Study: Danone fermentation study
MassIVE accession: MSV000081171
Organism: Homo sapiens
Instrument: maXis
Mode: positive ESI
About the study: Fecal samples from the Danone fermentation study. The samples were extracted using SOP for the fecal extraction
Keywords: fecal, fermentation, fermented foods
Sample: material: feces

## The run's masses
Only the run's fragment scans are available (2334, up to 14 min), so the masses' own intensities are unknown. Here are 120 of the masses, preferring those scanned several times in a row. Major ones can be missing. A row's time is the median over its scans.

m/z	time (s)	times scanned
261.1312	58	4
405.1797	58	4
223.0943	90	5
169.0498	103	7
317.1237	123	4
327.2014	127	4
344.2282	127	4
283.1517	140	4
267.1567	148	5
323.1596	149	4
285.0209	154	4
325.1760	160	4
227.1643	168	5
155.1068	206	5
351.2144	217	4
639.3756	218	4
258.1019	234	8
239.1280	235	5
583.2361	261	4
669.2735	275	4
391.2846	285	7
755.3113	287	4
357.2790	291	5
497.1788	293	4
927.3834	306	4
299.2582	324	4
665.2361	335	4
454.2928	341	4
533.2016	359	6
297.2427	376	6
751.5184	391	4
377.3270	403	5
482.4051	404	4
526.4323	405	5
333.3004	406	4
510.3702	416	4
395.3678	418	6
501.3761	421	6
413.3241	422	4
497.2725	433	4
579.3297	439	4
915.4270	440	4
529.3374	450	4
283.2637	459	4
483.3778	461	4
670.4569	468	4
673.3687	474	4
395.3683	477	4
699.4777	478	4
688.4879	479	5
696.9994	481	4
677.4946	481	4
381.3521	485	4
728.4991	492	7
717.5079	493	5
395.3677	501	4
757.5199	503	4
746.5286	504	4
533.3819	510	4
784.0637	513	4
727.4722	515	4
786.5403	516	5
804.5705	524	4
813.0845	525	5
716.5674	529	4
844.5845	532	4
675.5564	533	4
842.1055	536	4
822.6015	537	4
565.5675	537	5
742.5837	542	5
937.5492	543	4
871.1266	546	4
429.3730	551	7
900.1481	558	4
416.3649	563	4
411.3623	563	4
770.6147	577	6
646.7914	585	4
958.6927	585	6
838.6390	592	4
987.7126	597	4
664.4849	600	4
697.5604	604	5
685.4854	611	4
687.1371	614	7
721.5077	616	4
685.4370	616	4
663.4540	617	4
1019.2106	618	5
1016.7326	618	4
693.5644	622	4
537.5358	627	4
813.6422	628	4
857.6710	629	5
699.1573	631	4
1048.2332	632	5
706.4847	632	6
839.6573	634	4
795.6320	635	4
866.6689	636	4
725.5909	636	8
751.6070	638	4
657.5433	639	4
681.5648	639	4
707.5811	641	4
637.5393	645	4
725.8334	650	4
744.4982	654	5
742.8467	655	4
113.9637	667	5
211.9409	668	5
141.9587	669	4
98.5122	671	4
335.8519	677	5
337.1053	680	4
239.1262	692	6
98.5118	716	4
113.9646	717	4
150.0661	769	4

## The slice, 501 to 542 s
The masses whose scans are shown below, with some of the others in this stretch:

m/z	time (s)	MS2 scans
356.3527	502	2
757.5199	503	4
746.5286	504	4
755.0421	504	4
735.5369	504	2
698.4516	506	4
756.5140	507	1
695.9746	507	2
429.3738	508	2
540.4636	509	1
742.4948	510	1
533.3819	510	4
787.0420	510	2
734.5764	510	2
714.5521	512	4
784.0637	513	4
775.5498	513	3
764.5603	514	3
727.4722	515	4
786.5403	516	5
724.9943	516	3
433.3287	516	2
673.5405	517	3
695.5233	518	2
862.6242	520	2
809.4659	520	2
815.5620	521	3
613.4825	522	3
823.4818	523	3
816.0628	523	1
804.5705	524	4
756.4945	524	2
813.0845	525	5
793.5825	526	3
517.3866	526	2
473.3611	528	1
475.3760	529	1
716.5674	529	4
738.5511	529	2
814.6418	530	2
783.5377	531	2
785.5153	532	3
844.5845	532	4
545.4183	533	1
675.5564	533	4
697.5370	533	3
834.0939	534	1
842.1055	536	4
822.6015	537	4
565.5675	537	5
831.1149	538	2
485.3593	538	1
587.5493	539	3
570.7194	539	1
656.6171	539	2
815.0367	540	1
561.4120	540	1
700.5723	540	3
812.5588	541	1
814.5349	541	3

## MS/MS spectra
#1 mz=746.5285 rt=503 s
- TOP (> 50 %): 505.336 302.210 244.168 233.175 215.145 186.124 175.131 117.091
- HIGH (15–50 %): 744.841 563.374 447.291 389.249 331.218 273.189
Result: Low-mass fragments fit 117.091 C6H13O2+.

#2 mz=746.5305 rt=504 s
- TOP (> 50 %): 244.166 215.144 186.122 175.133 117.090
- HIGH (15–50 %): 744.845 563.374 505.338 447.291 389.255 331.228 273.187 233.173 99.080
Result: Low-mass fragments fit 99.080 C6H11O+.

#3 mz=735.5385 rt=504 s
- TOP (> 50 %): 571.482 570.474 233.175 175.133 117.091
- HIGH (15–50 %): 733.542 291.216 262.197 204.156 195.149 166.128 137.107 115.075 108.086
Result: Low-mass fragments fit 137.107 C8H13N2+.

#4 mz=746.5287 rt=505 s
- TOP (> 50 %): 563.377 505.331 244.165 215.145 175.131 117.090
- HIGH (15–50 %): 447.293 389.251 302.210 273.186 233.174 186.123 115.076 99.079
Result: Low-mass fragments fit 115.076 C6H11O2+.

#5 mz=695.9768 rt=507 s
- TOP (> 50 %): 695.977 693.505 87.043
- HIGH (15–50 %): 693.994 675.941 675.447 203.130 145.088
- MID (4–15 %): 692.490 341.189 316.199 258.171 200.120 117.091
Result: Low-mass fragments fit 117.091 C6H13O2+, 87.043 C4H7O2+.

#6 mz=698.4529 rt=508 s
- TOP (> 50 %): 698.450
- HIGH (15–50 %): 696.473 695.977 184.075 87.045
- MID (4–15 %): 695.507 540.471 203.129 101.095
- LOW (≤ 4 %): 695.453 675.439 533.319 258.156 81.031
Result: Low-mass fragments fit 87.045 C4H7O2+.

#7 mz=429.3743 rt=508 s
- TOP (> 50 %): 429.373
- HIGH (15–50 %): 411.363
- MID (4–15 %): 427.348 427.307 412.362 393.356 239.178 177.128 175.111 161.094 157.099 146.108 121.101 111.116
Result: Ion formula probably C29H49O2+.

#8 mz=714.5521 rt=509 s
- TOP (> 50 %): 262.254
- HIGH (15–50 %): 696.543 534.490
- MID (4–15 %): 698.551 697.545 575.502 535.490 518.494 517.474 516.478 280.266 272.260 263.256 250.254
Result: Tentatively the lipid HexCer 34:2;O3 (C40H75NO9, [M+H]+).
Peak formulas, by exact mass:
- 696.543 C40H74NO8+ (H2O lost)
- 575.502 C37H67O4+
- 534.490 C34H64NO3+
- 518.494 C34H64NO2+
- 516.478 C34H62NO2+
- 262.254 C18H32N+
- 250.254 C17H32N+

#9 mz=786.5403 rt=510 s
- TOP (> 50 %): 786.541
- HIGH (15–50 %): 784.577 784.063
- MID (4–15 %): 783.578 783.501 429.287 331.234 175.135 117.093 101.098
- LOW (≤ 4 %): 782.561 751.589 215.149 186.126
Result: Ion formula probably C46H77NO7P+. This scan alone may not settle the call.

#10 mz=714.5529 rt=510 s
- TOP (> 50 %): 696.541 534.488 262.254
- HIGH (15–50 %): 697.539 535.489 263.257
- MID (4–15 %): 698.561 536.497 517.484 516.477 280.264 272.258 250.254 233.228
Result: Composition C40H76NO9+; not identified further.

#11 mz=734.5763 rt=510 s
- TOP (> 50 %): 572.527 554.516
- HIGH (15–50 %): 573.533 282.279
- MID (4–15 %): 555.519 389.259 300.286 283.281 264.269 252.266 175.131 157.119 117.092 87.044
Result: Likely formula C40H79NO10 ([M+H]+, ion C40H80NO10+).
Peak formulas, by exact mass:
- 572.527 C34H70NO5+
- 554.516 C34H68NO4+
- 282.279 C18H36NO+
- 264.269 C18H34N+
- 87.044 C4H7O2+

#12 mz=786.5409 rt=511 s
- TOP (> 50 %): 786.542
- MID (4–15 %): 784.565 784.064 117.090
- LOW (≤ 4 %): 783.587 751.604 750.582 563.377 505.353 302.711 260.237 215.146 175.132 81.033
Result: Ion formula probably C46H77NO7P+. This scan alone may not settle the call.

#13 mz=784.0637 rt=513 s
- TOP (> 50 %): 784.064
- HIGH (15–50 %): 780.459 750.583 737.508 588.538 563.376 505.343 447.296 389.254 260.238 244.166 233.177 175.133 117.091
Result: Low-mass fragments fit 117.091 C6H13O2+.

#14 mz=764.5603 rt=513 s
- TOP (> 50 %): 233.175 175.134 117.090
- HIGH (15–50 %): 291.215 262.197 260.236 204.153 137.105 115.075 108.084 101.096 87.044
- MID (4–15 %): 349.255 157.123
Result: Ion formula probably C44H79NO7P+. This scan alone may not settle the call.

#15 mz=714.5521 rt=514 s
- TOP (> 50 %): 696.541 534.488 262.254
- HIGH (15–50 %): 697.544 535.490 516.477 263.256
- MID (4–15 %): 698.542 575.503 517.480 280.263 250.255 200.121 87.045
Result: Tentatively the lipid HexCer 34:2;O3 (C40H75NO9, [M+H]+).
Peak formulas, by exact mass:
- 696.541 C40H74NO8+ (H2O lost)
- 575.503 C37H67O4+
- 534.488 C34H64NO3+
- 516.477 C34H62NO2+
- 280.263 C18H34NO+
- 262.254 C18H32N+
- 87.045 C4H7O2+

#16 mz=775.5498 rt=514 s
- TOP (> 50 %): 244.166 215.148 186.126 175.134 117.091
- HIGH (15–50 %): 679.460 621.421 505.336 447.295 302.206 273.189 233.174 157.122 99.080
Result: Low-mass fragments fit 157.122 C9H17O2+.

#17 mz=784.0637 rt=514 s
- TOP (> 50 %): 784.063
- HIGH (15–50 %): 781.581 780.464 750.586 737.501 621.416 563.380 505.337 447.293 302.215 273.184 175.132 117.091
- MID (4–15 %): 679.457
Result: Low-mass fragments fit 117.091 C6H13O2+.

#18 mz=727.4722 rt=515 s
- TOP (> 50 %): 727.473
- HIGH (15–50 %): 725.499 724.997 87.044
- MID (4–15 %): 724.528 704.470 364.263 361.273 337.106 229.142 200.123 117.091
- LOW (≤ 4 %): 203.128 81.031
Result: Low-mass fragments fit 117.091 C6H13O2+, 87.044 C4H7O2+.

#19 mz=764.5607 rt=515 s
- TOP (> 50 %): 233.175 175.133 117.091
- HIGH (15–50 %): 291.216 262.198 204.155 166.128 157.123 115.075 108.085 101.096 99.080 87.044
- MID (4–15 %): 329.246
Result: Tentatively the lipid PC 36:4 (C44H80NO8P, [M+H-H2O]+). This scan alone may not settle the call.
Peak formulas, by exact mass:
- 233.175 C12H25O4+
- 175.133 C9H19O3+
- 157.123 C9H17O2+
- 117.091 C6H13O2+
- 115.075 C6H11O2+
- 101.096 C6H13O+
- 99.080 C6H11O+
- 87.044 C4H7O2+

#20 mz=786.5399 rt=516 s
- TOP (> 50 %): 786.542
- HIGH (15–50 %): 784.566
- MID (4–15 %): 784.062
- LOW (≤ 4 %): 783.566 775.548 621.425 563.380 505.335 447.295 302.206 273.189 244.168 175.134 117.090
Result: Ion formula probably C44H78NNaO7P+. This ion alone may not settle the call.

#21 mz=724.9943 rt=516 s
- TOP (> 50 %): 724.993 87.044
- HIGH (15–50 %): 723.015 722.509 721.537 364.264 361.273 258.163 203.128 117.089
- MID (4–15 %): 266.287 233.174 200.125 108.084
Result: Low-mass fragments fit 87.044 C4H7O2+.

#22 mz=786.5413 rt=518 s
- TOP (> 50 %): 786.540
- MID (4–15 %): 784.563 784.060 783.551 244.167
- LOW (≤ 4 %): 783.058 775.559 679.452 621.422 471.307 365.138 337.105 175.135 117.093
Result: Ion formula probably C46H77NO7P+. This scan alone may not settle the call.

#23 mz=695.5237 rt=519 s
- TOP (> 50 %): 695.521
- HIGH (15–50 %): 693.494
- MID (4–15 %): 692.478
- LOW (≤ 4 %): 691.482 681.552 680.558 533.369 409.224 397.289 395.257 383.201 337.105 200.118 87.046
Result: Composition C42H72NaO6+; not identified further. This ion alone may not settle the call.

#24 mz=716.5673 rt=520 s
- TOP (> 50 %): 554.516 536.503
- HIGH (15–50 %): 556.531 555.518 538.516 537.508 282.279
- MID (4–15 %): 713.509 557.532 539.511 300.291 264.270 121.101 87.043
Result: [M+H-H2O]+ of HexCer 34:0;O4, C40H79NO10.
Peak formulas, by exact mass:
- 556.531 C34H70NO4+
- 554.516 C34H68NO4+
- 536.503 C34H66NO3+
- 300.291 C18H38NO2+
- 282.279 C18H36NO+
- 121.101 C9H13+
- 87.043 C4H7O2+

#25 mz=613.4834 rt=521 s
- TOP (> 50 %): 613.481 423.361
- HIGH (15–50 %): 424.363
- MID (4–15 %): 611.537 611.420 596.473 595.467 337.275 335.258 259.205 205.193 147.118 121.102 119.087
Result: Ion formula probably C39H65O5+.
Peak formulas, by exact mass:
- 613.481 precursor
- 423.361 C30H47O+
- 337.275 C21H37O3+
- 335.258 C21H35O3+
- 259.205 C18H27O+
- 147.118 C11H15+
- 121.102 C9H13+

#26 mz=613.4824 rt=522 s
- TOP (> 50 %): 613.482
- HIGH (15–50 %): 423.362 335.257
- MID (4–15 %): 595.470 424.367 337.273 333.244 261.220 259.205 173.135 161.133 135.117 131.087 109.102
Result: Likely formula C39H64O5 ([M+H]+, ion C39H65O5+).
Peak formulas, by exact mass:
- 613.482 precursor
- 595.470 C39H63O4+ (H2O lost)
- 423.362 C30H47O+
- 337.273 C21H37O3+
- 335.257 C21H35O3+
- 333.244 C21H33O3+
- 261.220 C18H29O+
- 259.205 C18H27O+
- 161.133 C12H17+
- 135.117 C10H15+
- 109.102 C8H13+

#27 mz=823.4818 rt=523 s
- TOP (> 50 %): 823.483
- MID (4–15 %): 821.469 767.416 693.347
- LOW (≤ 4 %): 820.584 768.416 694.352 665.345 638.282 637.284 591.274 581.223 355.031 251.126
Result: Ion formula probably C42H72NaO14+. This scan alone may not settle the call.

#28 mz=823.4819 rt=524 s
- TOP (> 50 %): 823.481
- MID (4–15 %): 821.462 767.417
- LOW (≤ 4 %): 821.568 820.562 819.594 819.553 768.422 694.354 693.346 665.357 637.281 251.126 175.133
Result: Composition C42H72NaO14+; not identified further. This scan alone may not settle the call.

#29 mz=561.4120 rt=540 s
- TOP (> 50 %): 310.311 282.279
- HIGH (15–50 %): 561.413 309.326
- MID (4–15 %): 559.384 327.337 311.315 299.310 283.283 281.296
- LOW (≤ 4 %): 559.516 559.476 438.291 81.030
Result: Tentative formulas, best first: C29H57N2O8+, score 0.15.

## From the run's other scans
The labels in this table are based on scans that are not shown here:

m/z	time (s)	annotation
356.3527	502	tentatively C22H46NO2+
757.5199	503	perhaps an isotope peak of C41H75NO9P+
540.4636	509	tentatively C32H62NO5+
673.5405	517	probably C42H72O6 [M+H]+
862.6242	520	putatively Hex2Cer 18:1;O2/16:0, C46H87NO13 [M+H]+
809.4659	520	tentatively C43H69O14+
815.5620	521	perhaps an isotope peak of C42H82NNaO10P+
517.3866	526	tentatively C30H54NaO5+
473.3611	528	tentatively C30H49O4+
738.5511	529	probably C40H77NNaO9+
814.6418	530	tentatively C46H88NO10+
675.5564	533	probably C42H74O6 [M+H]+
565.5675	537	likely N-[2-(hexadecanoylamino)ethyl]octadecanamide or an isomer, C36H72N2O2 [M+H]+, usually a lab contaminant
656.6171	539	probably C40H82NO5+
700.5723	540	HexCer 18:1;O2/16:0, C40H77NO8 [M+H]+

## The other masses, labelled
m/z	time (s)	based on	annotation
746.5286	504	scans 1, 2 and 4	unknown
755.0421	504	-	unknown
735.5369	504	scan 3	unknown
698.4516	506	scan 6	unknown
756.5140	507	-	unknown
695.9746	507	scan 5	unknown
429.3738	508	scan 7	tentatively C29H49O2+
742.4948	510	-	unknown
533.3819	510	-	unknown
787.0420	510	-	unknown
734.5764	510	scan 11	probably C40H79NO10 [M+H]+
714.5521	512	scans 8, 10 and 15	tentatively HexCer 34:2;O3, C40H75NO9 [M+H]+
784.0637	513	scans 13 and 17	unknown
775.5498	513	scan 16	unknown
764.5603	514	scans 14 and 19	tentatively PC 36:4, C44H80NO8P [M+H-H2O]+
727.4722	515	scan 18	unknown
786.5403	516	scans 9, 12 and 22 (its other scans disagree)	tentatively C46H77NO7P+
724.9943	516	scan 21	unknown
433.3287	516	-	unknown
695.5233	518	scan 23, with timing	probably [M+Na]+ of the molecule that gives 673.5405 (C42H72O6)
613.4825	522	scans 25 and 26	probably C39H64O5 [M+H]+
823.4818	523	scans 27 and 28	tentatively C42H72NaO14+
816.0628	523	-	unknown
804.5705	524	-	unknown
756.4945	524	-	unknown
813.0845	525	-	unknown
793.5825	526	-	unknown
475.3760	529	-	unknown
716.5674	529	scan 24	HexCer 34:0;O4, C40H79NO10 [M+H-H2O]+
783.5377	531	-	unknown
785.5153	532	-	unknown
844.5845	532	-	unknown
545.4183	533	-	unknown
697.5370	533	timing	probably [M+Na]+ of the molecule that gives 675.5564 (C42H74O6)
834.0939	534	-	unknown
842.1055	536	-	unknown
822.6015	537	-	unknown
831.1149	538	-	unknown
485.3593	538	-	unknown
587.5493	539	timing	probably [M+Na]+ of the molecule that gives 565.5675 (likely N-[2-(hexadecanoylamino)ethyl]octadecanamide or an isomer), usually a lab contaminant
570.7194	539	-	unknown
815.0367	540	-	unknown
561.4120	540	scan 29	unknown
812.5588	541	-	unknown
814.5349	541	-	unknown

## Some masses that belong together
- At 517 s, 2 masses probably come from one molecule, C42H72O6: 673.5405 [M+H]+ and 695.5233 [M+Na]+.
- At 533 s, 2 masses probably come from one molecule, C42H74O6: 675.5564 [M+H]+ and 697.5370 [M+Na]+.
- At 537 s, 2 masses probably come from one molecule, likely N-[2-(hexadecanoylamino)ethyl]octadecanamide or an isomer (C36H72N2O2), usually a lab contaminant: 565.5675 [M+H]+ and 587.5493 [M+Na]+.